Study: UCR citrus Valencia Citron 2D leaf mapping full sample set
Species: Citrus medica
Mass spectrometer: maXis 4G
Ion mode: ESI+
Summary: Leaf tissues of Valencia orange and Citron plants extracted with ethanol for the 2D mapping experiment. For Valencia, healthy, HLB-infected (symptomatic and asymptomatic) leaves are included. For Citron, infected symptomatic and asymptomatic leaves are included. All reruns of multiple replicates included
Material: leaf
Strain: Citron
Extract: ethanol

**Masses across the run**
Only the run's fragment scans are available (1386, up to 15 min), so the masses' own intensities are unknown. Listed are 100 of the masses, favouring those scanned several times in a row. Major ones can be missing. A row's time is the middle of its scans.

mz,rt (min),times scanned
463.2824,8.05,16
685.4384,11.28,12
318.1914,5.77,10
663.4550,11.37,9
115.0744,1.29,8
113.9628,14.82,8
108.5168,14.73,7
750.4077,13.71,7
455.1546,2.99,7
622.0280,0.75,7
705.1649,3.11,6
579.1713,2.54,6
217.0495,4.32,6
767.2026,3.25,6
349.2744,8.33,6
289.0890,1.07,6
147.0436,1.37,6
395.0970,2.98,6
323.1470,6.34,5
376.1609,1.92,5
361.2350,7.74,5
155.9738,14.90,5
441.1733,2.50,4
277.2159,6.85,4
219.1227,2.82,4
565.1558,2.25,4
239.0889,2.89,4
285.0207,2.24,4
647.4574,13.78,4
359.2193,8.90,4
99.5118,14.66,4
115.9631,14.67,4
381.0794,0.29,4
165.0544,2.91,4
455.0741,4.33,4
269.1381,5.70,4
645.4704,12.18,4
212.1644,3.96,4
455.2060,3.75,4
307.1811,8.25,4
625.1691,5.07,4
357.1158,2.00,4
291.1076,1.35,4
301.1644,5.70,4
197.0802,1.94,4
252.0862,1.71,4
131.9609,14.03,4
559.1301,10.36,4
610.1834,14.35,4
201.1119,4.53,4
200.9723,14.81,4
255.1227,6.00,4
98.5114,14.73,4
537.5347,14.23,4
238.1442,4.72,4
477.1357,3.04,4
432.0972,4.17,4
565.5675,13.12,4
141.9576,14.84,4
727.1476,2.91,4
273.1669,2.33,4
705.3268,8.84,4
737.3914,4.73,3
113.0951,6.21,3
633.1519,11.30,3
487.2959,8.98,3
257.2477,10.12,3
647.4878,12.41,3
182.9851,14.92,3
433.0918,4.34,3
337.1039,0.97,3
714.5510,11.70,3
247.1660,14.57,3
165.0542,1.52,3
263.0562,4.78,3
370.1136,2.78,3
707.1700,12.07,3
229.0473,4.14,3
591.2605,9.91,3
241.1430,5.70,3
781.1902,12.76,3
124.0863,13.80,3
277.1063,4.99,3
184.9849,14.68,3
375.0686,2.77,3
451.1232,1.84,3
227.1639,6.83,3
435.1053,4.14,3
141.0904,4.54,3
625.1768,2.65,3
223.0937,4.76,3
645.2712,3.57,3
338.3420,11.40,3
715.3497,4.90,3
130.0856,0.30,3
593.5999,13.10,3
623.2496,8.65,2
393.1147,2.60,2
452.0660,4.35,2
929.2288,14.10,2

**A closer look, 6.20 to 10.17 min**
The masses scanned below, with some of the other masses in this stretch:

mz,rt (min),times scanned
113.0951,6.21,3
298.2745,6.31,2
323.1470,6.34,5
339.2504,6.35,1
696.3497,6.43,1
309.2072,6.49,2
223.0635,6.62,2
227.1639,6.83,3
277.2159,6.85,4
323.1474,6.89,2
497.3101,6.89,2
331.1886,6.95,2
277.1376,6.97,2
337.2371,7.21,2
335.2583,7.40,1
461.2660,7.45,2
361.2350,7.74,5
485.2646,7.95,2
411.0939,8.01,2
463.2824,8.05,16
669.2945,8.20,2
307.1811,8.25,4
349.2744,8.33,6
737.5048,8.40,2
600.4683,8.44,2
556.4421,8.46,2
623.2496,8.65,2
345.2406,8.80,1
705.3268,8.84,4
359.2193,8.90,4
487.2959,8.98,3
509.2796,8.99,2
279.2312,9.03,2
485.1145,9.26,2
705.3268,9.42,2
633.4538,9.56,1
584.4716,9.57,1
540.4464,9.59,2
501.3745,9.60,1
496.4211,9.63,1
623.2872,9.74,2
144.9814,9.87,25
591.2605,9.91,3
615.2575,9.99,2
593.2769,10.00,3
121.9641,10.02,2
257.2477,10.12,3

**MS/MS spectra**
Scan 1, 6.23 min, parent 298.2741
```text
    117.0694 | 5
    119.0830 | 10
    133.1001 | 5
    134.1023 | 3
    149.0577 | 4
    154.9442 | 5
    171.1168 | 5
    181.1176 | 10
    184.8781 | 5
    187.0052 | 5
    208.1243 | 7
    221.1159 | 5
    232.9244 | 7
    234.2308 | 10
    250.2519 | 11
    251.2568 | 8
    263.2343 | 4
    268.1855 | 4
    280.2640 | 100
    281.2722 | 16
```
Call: Composition C18H36NO2+; not identified further.
Annotated peaks: 117.0694 C9H9+; 133.1001 C10H13+; 250.2519 C17H32N+; 280.2640 C18H34NO+

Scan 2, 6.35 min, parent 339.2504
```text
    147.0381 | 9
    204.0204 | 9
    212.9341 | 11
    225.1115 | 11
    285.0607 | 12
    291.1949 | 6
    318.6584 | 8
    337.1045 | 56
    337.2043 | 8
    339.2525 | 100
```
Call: Tentative composition C18H36NaO4+.

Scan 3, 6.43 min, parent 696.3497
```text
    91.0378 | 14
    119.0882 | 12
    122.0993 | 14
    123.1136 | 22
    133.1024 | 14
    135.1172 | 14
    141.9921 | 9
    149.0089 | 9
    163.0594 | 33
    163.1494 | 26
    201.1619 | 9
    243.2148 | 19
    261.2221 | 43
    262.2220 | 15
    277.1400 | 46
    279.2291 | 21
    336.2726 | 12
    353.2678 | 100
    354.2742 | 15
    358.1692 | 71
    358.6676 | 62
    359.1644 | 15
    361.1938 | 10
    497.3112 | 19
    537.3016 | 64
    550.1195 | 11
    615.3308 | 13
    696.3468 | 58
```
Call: No confident match or formula.

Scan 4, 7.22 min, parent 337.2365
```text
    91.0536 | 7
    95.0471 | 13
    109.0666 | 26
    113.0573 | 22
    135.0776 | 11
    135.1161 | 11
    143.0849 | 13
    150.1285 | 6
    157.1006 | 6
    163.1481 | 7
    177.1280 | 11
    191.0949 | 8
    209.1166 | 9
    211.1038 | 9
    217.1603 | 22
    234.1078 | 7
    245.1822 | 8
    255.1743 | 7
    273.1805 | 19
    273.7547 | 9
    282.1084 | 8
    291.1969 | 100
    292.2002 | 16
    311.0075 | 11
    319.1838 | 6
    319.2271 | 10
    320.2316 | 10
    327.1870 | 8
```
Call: Composition C20H33O4+; not identified further.
Annotated peaks: 91.0536 C7H7+; 135.1161 C10H15+; 143.0849 C11H11+; 157.1006 C12H13+; 163.1481 C12H19+; 177.1280 C12H17O+; 209.1166 C12H17O3+; 255.1743 C18H23O+; 291.1969 C18H27O3+; 319.2271 C20H31O3+

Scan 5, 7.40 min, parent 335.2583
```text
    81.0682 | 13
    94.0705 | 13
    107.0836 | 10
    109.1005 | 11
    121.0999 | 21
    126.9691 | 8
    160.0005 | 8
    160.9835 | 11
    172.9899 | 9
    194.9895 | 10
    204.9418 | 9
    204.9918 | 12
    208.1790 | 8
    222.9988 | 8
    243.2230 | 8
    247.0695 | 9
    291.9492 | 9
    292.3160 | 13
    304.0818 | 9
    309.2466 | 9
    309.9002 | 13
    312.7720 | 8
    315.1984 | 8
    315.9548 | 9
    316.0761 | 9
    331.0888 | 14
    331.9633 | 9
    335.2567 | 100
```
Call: Tentative composition C21H35O3+.

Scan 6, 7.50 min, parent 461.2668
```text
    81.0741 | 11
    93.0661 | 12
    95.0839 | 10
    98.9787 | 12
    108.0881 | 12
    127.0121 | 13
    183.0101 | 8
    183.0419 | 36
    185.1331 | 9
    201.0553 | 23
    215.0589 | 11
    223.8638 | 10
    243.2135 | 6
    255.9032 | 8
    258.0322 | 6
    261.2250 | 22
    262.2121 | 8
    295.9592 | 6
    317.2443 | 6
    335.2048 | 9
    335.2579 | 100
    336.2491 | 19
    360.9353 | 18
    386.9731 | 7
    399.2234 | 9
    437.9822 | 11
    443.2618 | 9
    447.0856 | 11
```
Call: Ion C23H42O7P+, likely [M+H]+ of C23H41O7P; structure open.

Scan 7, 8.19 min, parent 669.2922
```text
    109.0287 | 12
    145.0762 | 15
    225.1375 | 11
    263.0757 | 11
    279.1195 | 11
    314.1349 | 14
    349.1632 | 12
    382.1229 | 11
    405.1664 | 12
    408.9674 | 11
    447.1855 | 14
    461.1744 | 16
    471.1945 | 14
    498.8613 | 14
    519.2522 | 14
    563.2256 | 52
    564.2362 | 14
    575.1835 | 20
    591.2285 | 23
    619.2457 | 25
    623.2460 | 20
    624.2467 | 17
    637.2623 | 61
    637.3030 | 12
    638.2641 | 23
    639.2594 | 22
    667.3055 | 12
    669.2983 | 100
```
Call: Neutral losses: CH4O to 637.2623, C2H6O to 623.2460.

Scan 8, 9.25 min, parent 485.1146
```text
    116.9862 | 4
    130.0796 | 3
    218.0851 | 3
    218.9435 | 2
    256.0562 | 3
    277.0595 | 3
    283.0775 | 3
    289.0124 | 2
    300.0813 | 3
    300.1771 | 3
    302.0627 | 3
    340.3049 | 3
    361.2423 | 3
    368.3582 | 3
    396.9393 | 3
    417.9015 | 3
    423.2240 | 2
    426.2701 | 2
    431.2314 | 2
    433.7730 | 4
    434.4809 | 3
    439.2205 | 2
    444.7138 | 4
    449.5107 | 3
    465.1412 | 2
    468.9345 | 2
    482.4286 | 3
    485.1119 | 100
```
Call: Tentative composition C23H21F3N2NaO3S+. Another ion of the same compound would help confirm this.

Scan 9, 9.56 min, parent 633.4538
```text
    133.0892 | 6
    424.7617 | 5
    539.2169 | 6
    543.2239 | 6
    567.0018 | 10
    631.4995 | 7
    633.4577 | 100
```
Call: Tentative composition C32H66NaO10+. Another ion of the same compound would help confirm this.

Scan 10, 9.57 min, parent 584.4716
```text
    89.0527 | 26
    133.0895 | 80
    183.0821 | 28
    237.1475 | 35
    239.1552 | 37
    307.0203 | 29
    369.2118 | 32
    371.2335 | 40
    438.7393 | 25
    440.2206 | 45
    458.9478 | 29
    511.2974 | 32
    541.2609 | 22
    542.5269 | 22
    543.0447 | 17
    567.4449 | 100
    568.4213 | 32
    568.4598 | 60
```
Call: Tentative composition C30H66NO9+. This scan alone may not settle the call.

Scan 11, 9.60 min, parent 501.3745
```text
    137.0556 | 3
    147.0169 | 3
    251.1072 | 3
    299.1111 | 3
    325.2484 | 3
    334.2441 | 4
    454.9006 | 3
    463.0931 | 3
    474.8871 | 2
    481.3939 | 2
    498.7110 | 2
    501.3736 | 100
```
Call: Composition C26H54NaO7+; not identified further. Another ion of the same compound would help confirm this.

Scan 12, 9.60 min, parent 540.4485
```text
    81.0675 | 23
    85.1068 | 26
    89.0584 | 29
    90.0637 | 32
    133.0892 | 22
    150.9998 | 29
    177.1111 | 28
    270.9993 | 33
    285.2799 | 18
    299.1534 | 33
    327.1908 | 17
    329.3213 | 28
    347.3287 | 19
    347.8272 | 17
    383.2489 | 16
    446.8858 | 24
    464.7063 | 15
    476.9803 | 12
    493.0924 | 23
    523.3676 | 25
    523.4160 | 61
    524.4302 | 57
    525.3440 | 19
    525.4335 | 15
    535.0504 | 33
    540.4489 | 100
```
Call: Tentative composition C28H62NO8+. This scan alone may not settle the call. Much of the strong signal is not assigned to this ion.

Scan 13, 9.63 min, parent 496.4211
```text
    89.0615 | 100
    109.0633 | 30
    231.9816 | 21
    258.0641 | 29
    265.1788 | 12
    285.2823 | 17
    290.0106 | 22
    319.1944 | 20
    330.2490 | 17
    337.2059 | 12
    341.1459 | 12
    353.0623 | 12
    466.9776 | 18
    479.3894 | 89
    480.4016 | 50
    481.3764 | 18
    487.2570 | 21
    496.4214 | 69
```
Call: Tentative composition C26H58NO7+. This scan alone may not settle the call. Much of the strong signal is not assigned to this ion.

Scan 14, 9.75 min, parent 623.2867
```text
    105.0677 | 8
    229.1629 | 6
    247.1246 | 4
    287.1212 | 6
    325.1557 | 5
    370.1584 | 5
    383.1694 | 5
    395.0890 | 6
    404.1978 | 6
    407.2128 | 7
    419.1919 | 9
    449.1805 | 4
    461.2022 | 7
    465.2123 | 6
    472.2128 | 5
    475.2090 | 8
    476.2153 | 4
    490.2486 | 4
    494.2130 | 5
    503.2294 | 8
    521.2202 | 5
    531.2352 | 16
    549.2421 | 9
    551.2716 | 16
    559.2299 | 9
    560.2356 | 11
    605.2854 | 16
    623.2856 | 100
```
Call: Tentative composition C36H39N4O6+. This scan alone may not settle the call.
Annotated peaks: 287.1212 C12H19N2O6+; 370.1584 C28H20N+; 383.1694 C20H23N4O4+; 395.0890 C25H15O5+; 407.2128 C28H27N2O+; 449.1805 C24H25N4O5+; 472.2128 C29H30NO5+; 476.2153 C27H30N3O5+; 490.2486 C32H32N3O2+; 494.2130 C35H28NO2+; 521.2202 C31H29N4O4+; 531.2352 C33H31N4O3+; 559.2299 C34H31N4O4+; 623.2856 precursor

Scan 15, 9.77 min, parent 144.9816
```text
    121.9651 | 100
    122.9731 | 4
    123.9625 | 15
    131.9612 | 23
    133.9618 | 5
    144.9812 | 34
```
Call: Reads as inorganic or metal-containing ion.

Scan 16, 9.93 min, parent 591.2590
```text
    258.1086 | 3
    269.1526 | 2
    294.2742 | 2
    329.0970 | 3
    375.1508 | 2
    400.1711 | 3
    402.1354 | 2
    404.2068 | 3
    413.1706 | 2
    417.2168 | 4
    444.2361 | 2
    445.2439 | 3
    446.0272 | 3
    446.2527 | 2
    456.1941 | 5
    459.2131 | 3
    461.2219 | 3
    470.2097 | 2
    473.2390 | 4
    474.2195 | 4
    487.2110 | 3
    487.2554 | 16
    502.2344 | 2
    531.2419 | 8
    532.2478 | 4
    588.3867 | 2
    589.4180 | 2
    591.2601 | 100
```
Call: Tentative composition C32H40NaO9+. This scan alone may not settle the call.

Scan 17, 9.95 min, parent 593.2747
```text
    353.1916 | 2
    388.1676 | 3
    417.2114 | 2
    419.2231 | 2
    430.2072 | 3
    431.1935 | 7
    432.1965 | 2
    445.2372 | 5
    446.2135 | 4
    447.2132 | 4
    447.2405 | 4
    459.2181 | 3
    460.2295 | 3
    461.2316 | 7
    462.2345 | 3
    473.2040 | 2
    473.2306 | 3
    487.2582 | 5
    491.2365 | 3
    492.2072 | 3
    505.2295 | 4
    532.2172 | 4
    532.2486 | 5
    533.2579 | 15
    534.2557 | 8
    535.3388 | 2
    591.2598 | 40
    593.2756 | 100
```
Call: Tentative composition C35H37N4O5+. This scan alone may not settle the call.

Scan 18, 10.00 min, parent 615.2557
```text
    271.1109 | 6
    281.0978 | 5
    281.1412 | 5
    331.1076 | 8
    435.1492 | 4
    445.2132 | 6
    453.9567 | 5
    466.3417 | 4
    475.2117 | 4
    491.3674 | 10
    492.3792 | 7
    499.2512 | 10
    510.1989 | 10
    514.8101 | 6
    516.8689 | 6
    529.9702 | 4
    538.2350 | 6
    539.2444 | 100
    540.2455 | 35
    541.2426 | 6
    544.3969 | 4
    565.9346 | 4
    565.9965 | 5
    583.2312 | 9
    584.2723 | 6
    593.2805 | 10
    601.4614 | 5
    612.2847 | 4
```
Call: Tentative composition C34H40NaO9+.
Annotated peaks: 271.1109 C20H15O+; 281.0978 C12H18NaO6+; 331.1076 C23H16NaO+; 539.2444 C34H35O6+; 583.2312 C33H36NaO8+

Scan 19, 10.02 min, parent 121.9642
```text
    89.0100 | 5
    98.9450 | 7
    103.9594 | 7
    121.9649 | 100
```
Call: Reads as inorganic or metal-containing ion. This scan alone may not settle the call.

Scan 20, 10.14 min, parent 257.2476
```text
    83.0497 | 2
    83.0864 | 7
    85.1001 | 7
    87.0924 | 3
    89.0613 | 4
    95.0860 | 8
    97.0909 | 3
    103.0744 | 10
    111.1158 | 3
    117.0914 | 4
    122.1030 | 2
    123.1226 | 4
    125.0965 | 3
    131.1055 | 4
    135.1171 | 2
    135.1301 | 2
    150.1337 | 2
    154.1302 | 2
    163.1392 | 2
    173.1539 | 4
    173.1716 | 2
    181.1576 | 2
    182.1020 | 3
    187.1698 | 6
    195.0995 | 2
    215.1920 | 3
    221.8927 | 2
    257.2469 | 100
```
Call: Composition C16H33O2+; not identified further. Class: Fatty Acyls.
Annotated peaks: 83.0497 C5H7O+; 83.0864 C6H11+; 85.1001 C6H13+; 95.0860 C7H11+; 103.0744 C5H11O2+; 111.1158 C8H15+; 117.0914 C6H13O2+; 125.0965 C8H13O+; 131.1055 C7H15O2+; 135.1171 C10H15+; 173.1539 C10H21O2+; 187.1698 C11H23O2+; 257.2469 precursor

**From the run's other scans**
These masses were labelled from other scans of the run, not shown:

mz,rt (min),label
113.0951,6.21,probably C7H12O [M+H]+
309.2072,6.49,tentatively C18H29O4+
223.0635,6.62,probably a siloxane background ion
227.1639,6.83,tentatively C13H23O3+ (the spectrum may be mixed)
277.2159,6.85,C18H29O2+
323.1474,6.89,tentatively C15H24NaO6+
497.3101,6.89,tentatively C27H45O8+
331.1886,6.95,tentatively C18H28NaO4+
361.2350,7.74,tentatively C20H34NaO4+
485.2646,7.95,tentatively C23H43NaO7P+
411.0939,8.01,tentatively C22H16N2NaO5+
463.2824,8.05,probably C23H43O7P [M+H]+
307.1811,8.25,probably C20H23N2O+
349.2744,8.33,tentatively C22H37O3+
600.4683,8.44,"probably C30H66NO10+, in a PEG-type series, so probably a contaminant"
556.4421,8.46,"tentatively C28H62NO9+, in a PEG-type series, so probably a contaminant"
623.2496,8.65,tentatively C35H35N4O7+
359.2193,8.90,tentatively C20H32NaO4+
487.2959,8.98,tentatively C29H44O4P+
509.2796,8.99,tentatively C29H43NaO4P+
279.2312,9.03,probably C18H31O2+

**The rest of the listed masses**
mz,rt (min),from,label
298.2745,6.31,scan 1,C18H36NO2+
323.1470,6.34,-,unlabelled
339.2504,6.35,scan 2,tentatively C18H36NaO4+
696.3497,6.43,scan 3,unlabelled
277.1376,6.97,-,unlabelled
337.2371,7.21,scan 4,C20H33O4+
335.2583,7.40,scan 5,tentatively C21H35O3+
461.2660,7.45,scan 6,probably C23H41O7P [M+H]+
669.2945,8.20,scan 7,unlabelled
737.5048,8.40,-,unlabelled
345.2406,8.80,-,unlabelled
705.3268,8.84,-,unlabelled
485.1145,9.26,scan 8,tentatively C23H21F3N2NaO3S+
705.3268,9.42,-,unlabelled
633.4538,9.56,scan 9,tentatively C32H66NaO10+
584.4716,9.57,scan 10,tentatively C30H66NO9+
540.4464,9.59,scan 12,tentatively C28H62NO8+ (the spectrum may be mixed)
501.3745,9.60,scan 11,probably C26H54NaO7+
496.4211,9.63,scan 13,tentatively C26H58NO7+ (the spectrum may be mixed)
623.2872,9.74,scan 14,tentatively C36H39N4O6+
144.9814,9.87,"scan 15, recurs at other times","probably an inorganic or metal-containing ion (perhaps background, or a peak's tail)"
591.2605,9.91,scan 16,tentatively C32H40NaO9+
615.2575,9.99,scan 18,tentatively C34H40NaO9+
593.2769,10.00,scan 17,tentatively C35H37N4O5+
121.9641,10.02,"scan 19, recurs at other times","probably an inorganic or metal-containing ion (perhaps background, or a peak's tail)"
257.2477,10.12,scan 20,C16H33O2+